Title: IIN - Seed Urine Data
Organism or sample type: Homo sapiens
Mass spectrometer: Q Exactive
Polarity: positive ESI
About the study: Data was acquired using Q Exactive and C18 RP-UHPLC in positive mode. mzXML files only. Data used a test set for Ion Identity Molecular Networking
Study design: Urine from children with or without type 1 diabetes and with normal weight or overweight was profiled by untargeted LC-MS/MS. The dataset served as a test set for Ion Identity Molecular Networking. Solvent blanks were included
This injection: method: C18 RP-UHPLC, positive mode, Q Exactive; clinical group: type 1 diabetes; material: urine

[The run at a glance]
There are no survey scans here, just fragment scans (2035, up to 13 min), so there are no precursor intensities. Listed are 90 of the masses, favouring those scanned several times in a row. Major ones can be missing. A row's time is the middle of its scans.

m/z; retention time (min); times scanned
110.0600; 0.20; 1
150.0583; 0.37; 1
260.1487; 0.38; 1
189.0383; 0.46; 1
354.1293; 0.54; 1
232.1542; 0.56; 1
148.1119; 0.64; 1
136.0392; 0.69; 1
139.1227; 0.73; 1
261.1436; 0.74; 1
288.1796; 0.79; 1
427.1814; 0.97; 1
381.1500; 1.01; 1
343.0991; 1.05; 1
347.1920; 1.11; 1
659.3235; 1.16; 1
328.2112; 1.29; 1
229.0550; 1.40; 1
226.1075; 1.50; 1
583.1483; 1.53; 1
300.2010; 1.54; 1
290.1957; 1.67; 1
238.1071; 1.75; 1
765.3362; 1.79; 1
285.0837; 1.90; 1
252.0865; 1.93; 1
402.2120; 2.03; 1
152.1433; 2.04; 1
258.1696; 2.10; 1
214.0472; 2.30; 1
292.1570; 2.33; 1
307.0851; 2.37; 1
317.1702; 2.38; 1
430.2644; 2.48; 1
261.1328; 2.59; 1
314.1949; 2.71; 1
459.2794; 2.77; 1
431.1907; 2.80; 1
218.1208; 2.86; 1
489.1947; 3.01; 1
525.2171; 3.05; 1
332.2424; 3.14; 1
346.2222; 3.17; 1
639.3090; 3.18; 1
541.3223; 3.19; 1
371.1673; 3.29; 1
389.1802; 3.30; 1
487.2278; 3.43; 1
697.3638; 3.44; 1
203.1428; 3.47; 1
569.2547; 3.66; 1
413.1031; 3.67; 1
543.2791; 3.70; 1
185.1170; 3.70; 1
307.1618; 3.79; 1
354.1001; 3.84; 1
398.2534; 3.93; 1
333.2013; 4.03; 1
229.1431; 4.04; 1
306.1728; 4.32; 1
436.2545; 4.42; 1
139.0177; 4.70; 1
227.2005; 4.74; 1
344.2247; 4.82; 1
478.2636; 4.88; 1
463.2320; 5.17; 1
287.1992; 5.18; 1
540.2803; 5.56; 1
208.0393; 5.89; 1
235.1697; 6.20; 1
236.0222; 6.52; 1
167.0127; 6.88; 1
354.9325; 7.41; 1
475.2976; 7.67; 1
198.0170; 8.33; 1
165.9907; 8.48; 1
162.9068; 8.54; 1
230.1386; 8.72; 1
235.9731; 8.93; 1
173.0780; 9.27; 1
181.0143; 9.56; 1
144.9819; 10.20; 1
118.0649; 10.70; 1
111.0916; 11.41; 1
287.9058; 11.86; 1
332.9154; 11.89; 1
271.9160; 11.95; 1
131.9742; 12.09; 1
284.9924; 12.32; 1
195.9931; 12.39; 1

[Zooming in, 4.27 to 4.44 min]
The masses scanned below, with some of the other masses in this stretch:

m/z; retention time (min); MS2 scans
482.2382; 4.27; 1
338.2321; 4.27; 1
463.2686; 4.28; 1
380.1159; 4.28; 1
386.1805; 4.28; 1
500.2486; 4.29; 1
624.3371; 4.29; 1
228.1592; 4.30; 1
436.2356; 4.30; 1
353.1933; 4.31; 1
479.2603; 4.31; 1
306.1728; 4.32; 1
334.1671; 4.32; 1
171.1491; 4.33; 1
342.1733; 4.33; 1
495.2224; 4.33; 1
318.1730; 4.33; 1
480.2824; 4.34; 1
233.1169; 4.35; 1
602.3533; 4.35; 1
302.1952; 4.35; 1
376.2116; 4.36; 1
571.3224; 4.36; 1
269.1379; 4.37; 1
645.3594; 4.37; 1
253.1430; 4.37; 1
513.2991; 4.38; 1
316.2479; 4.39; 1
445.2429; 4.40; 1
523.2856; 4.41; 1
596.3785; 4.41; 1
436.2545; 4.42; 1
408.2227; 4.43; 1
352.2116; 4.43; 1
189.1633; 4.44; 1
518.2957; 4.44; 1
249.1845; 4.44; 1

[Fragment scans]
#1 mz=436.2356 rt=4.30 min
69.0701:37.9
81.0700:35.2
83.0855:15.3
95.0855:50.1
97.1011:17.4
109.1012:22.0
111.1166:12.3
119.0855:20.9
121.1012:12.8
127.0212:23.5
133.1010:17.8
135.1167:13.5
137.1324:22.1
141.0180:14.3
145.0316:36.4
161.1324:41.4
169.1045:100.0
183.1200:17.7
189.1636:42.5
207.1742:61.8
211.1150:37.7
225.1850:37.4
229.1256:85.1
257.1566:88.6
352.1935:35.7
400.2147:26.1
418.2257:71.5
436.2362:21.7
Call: Mass differences fit H2O to 418.2257, 2 H2O to 400.2147. Ranked ion formulas (unconfirmed): C20H38NO7S+ 0.89. Top candidate: [M+H]+ of C20H37NO7S. Under C20H38NO7S+: assigned ions: 418.2257 C20H36NO6S+, 400.2147 C20H34NO5S+, 352.1935 C19H30NO3S+, 257.1566 C14H25O2S+, 229.1256 C12H21O2S+, 225.1850 C14H25O2+, 211.1150 C12H19OS+, 207.1742 C14H23O+, 189.1636 C14H21+, 183.1200 C11H19S+, 169.1045 C10H17S+, 161.1324 C12H17+, 145.0316 C6H9O2S+, 141.0180 C6H5O4+, 137.1324 C10H17+, 135.1167 C10H15+, 133.1010 C10H13+, 127.0212 C6H7OS+, 121.1012 C9H13+, 119.0855 C9H11+, 111.1166 C8H15+, 109.1012 C8H13+, 97.1011 C7H13+, 95.0855 C7H11+, 83.0855 C6H11+, 81.0700 C6H9+, 69.0701 C5H9+.

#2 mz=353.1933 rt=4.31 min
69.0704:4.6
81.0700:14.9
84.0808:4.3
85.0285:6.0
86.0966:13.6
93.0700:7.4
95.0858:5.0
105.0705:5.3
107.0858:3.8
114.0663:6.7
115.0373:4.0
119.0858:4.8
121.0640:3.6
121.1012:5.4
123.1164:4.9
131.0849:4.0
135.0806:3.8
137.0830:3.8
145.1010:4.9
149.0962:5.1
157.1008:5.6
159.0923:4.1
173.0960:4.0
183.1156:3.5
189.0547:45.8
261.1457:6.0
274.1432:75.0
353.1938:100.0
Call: By mass alone: 157.1008 C12H13+, 149.0962 C10H13O+, 145.1010 C11H13+, 135.0806 C9H11O+, 131.0849 C10H11+, 123.1164 C9H15+, 121.1012 C9H13+, 119.0858 C9H11+, 114.0663 C4H8N3O+, 107.0858 C8H11+, 95.0858 C7H11+, 93.0700 C7H9+, 86.0966 C5H12N+, 85.0285 C4H5O2+, 84.0808 C5H10N+, 81.0700 C6H9+, 69.0704 C5H9+. Often a marker: 86.0966 (leucine or isoleucine immonium); isomers are possible.

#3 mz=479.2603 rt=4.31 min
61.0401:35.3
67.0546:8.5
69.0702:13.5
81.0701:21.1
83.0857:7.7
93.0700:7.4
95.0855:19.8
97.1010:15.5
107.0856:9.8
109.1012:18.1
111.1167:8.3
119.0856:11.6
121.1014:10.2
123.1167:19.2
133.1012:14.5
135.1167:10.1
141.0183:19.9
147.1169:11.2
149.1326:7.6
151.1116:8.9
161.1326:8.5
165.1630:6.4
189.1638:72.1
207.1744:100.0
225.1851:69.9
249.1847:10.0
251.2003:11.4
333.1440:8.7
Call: By mass alone: 161.1326 C12H17+, 151.1116 C10H15O+, 149.1326 C11H17+, 147.1169 C11H15+, 141.0183 C6H5O4+, 135.1167 C10H15+, 133.1012 C10H13+, 123.1167 C9H15+, 121.1014 C9H13+, 119.0856 C9H11+, 111.1167 C8H15+, 109.1012 C8H13+, 107.0856 C8H11+, 97.1010 C7H13+, 95.0855 C7H11+, 93.0700 C7H9+, 83.0857 C6H11+, 81.0701 C6H9+, 69.0702 C5H9+, 67.0546 C5H7+. Ranked ion formulas (unconfirmed): C24H40NaO8+ 0.09.

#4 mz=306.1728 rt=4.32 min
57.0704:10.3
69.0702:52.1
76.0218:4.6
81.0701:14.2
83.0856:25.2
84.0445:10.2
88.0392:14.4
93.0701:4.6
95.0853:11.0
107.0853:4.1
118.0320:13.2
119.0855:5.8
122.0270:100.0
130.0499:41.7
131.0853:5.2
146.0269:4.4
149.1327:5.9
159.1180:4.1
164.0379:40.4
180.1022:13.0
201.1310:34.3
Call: Ranked ion formulas (unconfirmed): C14H28NO4S+ 0.85. Top candidate: [M+H]+ of C14H27NO4S. Under C14H28NO4S+: assigned product ions: 201.1310 C11H21OS+, 164.0379 C5H10NO3S+, 149.1327 C11H17+, 146.0269 C5H8NO2S+, 131.0853 C10H11+, 130.0499 C5H8NO3+, 122.0270 C3H8NO2S+, 119.0855 C9H11+, 118.0320 C4H8NOS+, 107.0853 C8H11+, 95.0853 C7H11+, 93.0701 C7H9+, 88.0392 C3H6NO2+, 84.0445 C4H6NO+, 83.0856 C6H11+, 81.0701 C6H9+, 76.0218 C2H6NS+, 69.0702 C5H9+, 57.0704 C4H9+. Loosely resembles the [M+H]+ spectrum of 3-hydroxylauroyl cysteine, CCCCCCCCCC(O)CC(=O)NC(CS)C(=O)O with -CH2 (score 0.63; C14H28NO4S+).

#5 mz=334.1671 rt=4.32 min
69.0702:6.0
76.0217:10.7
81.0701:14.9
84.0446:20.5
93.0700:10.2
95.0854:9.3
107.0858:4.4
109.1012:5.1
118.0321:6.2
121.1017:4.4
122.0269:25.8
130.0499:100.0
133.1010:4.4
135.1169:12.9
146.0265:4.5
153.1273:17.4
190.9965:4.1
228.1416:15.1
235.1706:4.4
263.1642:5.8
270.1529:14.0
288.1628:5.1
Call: Ion formula probably C15H28NO5S+.
Peaks:
69.0702 C5H9+
76.0217 C2H6NS+
81.0701 C6H9+
84.0446 C4H6NO+
93.0700 C7H9+
95.0854 C7H11+
107.0858 C8H11+
109.1012 C8H13+
118.0321 C4H8NOS+
121.1017 C9H13+
122.0269 C3H8NO2S+
130.0499 C5H8NO3+
133.1010 C10H13+
135.1169 C10H15+
146.0265 C5H8NO2S+
153.1273 C10H17O+
228.1416 C12H22NOS+
270.1529 C14H24NO2S+ loss of CH2O2 + H2O
288.1628 C14H26NO3S+ loss of CH2O2

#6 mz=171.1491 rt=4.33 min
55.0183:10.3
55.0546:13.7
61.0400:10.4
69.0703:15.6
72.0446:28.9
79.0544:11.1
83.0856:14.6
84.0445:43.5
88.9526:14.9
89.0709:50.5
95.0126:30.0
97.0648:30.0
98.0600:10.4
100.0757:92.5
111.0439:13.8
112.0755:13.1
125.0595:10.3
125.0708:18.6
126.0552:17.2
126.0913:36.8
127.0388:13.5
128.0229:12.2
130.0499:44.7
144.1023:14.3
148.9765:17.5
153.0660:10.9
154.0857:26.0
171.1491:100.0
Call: Ion C9H19N2O+, likely [M+H]+ of C9H18N2O; structure open.
Peaks:
55.0183 C3H3O+
55.0546 C4H7+
69.0703 C5H9+
72.0446 C3H6NO+ loss of C6H13N
79.0544 C6H7+
83.0856 C6H11+ loss of C3H8N2O
84.0445 C4H6NO+ loss of C5H13N
89.0709 C3H9N2O+ loss of C6H10
97.0648 C6H9O+ loss of C3H10N2
98.0600 C5H8NO+ loss of C4H11N
100.0757 C5H10NO+ loss of C4H9N
112.0755 C6H10NO+ loss of C3H9N
126.0913 C7H12NO+ loss of C2H7N
171.1491 C9H19N2O+ (precursor)
Chance of each structure for C9H18N2O [M+H]+:
12% 3-Cyclohexyl-1,1-dimethylurea, CN(C)C(=O)NC1CCCCC1
88% something else

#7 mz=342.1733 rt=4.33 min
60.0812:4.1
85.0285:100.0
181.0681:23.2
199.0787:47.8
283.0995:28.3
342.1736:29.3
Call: The ion is C17H28NO4S+. A better scan would help confirm this.
Peaks:
60.0812 C3H10N+
85.0285 C4H5O2+
181.0681 C10H13OS+
199.0787 C10H15O2S+
283.0995 C14H19O4S+ loss of C3H9N
342.1736 C17H28NO4S+ (precursor)

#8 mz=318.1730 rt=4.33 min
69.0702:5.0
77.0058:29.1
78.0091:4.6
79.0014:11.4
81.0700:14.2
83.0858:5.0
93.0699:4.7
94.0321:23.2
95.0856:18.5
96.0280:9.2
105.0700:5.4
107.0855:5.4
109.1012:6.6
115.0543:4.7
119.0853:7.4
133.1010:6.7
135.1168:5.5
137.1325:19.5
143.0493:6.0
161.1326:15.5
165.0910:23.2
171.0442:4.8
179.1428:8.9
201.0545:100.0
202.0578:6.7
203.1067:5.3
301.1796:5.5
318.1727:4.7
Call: Ion formula probably C15H28NO4S+.
Peaks:
69.0702 C5H9+
77.0058 C2H5OS+
81.0700 C6H9+
83.0858 C6H11+
93.0699 C7H9+
94.0321 C2H8NOS+
95.0856 C7H11+
105.0700 C8H9+
107.0855 C8H11+
109.1012 C8H13+
115.0543 C9H7+
119.0853 C9H11+
133.1010 C10H13+
135.1168 C10H15+
137.1325 C10H17+
143.0493 C10H7O+
161.1326 C12H17+
165.0910 C10H13O2+
179.1428 C12H19O+
203.1067 C13H15O2+
318.1727 C15H28NO4S+ (precursor)

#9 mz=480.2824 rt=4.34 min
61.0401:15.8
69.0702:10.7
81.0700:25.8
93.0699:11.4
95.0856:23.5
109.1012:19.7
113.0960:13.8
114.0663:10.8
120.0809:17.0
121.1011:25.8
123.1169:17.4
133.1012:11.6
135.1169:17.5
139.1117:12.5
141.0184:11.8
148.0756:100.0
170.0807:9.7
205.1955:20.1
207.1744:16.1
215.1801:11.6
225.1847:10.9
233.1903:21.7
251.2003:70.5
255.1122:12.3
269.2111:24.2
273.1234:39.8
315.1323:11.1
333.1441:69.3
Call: By mass alone: 170.0807 C8H12NO3+, 141.0184 C6H5O4+, 139.1117 C9H15O+, 135.1169 C10H15+, 133.1012 C10H13+, 123.1169 C9H15+, 121.1011 C9H13+, 120.0809 C8H10N+, 114.0663 C4H8N3O+, 113.0960 C7H13O+, 109.1012 C8H13+, 95.0856 C7H11+, 93.0699 C7H9+, 81.0700 C6H9+, 69.0702 C5H9+. Often a marker: 120.0809 (phenylalanine immonium); isomers are possible.

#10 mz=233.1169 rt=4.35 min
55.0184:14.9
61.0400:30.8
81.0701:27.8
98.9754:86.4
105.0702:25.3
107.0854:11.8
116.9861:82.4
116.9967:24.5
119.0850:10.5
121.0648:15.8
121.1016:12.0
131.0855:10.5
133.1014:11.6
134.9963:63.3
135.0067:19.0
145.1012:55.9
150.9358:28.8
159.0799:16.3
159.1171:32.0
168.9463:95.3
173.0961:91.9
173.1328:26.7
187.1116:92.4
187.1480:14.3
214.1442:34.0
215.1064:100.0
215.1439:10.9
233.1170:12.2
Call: The ion is C14H17O3+.
Peaks:
55.0184 C3H3O+
81.0701 C6H9+
105.0702 C8H9+
107.0854 C8H11+
119.0850 C9H11+
121.0648 C8H9O+
121.1016 C9H13+
131.0855 C10H11+
133.1014 C10H13+
145.1012 C11H13+ loss of C3H4O3
159.0799 C11H11O+ loss of C3H6O2
159.1171 C12H15+ loss of C2H2O3
173.0961 C12H13O+ loss of C2H4O2
187.1116 C13H15O+ loss of CH2O2
215.1064 C14H15O2+ loss of H2O
233.1170 C14H17O3+ (precursor)
Chance of each structure for C14H16O3 [M+H]+:
10% fraxinellone, CC1=C2C(=O)OC(c3ccoc3)C2(C)CCC1
9% CC1=C2C(=O)OC(c3ccco3)C2(C)CCC1
9% Mexicanin E, C=C1C(=O)OC2CC(C)C3C=CC(=O)C3CC12
72% something else

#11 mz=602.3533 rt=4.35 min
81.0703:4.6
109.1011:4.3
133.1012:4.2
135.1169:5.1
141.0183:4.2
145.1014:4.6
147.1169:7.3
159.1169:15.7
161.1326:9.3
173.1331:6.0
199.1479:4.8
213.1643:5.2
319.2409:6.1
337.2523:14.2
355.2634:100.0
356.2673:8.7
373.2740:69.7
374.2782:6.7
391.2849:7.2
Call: The ion is C30H52NO11+. Much of the strong signal is not assigned to this ion.

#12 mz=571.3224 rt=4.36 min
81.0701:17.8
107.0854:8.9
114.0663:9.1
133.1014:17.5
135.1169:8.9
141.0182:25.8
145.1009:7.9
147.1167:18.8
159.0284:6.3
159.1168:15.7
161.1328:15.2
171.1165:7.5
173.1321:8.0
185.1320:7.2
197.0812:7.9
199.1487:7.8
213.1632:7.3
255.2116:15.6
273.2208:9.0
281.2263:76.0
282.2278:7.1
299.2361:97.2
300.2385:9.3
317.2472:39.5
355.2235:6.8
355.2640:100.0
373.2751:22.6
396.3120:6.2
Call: By mass alone: 173.1321 C13H17+, 171.1165 C13H15+, 161.1328 C12H17+, 159.1168 C12H15+, 147.1167 C11H15+, 145.1009 C11H13+, 141.0182 C6H5O4+, 135.1169 C10H15+, 133.1014 C10H13+, 114.0663 C4H8N3O+, 107.0854 C8H11+, 81.0701 C6H9+.

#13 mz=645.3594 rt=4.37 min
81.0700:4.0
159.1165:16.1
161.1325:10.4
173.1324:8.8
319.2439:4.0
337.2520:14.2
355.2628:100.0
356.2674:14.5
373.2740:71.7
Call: By mass alone: 173.1324 C13H17+, 161.1325 C12H17+, 159.1165 C12H15+. Ranked ion formulas (unconfirmed): C34H54NaO10+ 0.19.

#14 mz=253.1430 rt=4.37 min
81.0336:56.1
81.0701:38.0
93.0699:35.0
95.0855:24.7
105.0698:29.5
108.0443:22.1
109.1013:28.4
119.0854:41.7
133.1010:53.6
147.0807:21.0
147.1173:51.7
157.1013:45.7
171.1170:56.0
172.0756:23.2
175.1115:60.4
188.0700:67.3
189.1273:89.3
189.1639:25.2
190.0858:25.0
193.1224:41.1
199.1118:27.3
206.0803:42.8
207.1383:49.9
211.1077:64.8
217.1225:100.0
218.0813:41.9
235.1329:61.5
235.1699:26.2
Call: Mass differences fit H2O to 235.1329, 2 H2O to 217.1225, CH2O2 to 207.1383, CH2O2 + H2O to 189.1273. By mass alone: 133.1010 C10H13+, 119.0854 C9H11+, 109.1013 C8H13+, 105.0698 C8H9+, 95.0855 C7H11+, 93.0699 C7H9+, 81.0701 C6H9+, 81.0336 C5H5O+.

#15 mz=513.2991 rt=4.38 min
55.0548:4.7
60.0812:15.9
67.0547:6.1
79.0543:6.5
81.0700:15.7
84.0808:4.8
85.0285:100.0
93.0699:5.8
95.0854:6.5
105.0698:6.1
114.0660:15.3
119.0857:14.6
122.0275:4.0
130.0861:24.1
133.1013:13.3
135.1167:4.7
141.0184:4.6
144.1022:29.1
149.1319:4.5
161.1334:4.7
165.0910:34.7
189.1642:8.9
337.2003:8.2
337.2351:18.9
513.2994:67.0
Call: By mass alone: 165.0910 C10H13O2+, 144.1022 C7H14NO2+, 133.1013 C10H13+, 130.0861 C6H12NO2+, 119.0857 C9H11+, 114.0660 C4H8N3O+, 105.0698 C8H9+, 95.0854 C7H11+, 93.0699 C7H9+, 85.0285 C4H5O2+, 81.0700 C6H9+, 79.0543 C6H7+, 67.0547 C5H7+, 60.0812 C3H10N+. Often a marker: 85.0285 (the acylcarnitine marker); isomers are possible.

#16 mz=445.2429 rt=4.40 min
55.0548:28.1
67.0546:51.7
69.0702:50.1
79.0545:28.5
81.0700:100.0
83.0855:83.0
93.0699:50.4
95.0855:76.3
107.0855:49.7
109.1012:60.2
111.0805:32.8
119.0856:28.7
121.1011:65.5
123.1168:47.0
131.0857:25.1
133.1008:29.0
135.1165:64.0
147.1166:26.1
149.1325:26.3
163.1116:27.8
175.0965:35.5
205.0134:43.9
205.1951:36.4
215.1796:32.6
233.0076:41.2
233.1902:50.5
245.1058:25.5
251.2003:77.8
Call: The ion is C22H37O9+.
Peaks:
55.0548 C4H7+
67.0546 C5H7+
69.0702 C5H9+
79.0545 C6H7+
81.0700 C6H9+
83.0855 C6H11+
93.0699 C7H9+
95.0855 C7H11+
107.0855 C8H11+
109.1012 C8H13+
111.0805 C7H11O+
119.0856 C9H11+
121.1011 C9H13+
123.1168 C9H15+
131.0857 C10H11+
133.1008 C10H13+
135.1165 C10H15+
147.1166 C11H15+
149.1325 C11H17+
163.1116 C11H15O+
175.0965 C8H15O4+
205.1951 C15H25+
215.1796 C16H23+
233.1902 C16H25O+
251.2003 C16H27O2+

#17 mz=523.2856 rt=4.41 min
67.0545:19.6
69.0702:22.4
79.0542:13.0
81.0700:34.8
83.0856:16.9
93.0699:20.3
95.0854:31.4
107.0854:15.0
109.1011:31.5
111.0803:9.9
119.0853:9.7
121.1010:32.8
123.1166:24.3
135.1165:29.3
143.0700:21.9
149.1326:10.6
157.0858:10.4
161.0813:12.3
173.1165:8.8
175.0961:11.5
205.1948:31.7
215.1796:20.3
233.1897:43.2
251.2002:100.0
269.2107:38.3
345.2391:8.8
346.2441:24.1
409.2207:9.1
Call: Ion C23H43N2O11+, likely [M+NH4]+ of C23H39NO11; structure open.
Peaks:
67.0545 C5H7+
69.0702 C5H9+
79.0542 C6H7+
81.0700 C6H9+
83.0856 C6H11+
93.0699 C7H9+
95.0854 C7H11+
107.0854 C8H11+
109.1011 C8H13+
111.0803 C7H11O+
119.0853 C9H11+
121.1010 C9H13+
123.1166 C9H15+
135.1165 C10H15+
143.0700 C7H11O3+
149.1326 C11H17+
157.0858 C8H13O3+
161.0813 C7H13O4+
173.1165 C9H17O3+
175.0961 C8H15O4+
205.1948 C15H25+
215.1796 C16H23+
233.1897 C16H25O+
251.2002 C16H27O2+
269.2107 C16H29O3+
345.2391 C17H33N2O5+
409.2207 C22H33O7+

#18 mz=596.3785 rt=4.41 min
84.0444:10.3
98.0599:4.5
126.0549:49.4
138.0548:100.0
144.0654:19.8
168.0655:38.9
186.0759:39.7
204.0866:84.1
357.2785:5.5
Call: [M+H]+ of C32H53NO9; a weak lead is CC(=O)NC1C(OC2CC3C4CCC(C(C)CCC(=O)O)C4(C)CCC3C3(C)CCC(O)CC23)OC(CO)C(O)C1O or something close to it. Class: Steroids and steroid derivatives.
Peaks:
84.0444 C4H6NO+
98.0599 C5H8NO+
126.0549 C6H8NO2+
138.0548 C7H8NO2+
144.0654 C6H10NO3+
168.0655 C8H10NO3+
186.0759 C8H12NO4+
204.0866 C8H14NO5+
357.2785 C24H37O2+
Chance of each structure for C32H53NO9 [M+H]+:
11% CC(=O)NC1C(OC2CC3C4CCC(C(C)CCC(=O)O)C4(C)CCC3C3(C)CCC(O)CC23)OC(CO)C(O)C1O
8% CC(=O)NC1C(OC2CCC3(C)C(C2)CC(O)C2C3CCC3(C)C(C(C)CCC(=O)O)CCC23)OC(CO)C(O)C1O
5% CC(=O)NC1C(OC2CC3CC(O)CCC3(C)C3CCC4(C)C(C(C)CCC(=O)O)CCC4C23)OC(CO)C(O)C1O
5% CC(=O)NC1C(OC2CCC3(C)C(CCC4C3CC(O)C3(C)C(C(C)CCC(=O)O)CCC43)C2)OC(CO)C(O)C1O
4% CC(=O)NC1C(OC2CCC3(C)C(C2)C(O)CC2C4CCC(C(C)CCC(=O)O)C4(C)CCC23)OC(CO)C(O)C1O
67% something else

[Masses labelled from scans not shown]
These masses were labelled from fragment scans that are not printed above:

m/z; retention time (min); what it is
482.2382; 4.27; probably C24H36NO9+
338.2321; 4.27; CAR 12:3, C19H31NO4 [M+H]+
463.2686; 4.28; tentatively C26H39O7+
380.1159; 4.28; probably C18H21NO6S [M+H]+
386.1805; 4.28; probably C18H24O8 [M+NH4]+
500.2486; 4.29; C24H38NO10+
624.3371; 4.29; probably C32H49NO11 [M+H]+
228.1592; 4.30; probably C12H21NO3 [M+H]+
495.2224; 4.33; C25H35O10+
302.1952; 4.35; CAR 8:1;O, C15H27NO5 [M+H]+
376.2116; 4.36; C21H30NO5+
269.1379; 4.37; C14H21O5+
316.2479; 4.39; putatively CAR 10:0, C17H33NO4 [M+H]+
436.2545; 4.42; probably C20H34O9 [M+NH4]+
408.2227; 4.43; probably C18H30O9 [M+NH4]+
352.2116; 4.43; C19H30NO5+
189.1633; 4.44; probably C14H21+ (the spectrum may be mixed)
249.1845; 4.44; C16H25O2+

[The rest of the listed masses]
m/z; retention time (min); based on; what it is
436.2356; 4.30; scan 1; not assigned
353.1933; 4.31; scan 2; not assigned
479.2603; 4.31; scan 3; not assigned
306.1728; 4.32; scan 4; not assigned
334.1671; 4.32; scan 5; tentatively C15H28NO5S+
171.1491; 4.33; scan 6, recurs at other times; probably C9H18N2O [M+H]+ (perhaps background, or a peak's tail)
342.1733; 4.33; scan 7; probably C17H28NO4S+
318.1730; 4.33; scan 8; tentatively C15H28NO4S+
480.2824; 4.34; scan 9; not assigned
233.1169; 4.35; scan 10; C14H17O3+
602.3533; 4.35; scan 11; probably C30H52NO11+ (the spectrum may be mixed)
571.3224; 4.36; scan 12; not assigned
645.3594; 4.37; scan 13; not assigned
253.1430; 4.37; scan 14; not assigned
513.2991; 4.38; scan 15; not assigned
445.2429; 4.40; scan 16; C22H37O9+
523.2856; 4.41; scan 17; probably C23H39NO11 [M+NH4]+
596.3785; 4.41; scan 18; tentatively CC(=O)NC1C(OC2CC3C4CCC(C(C)CCC(=O)O)C4(C)CCC3C3(C)CCC(O)CC23)OC(CO)C(O)C1O or an isomer, C32H53NO9 [M+H]+
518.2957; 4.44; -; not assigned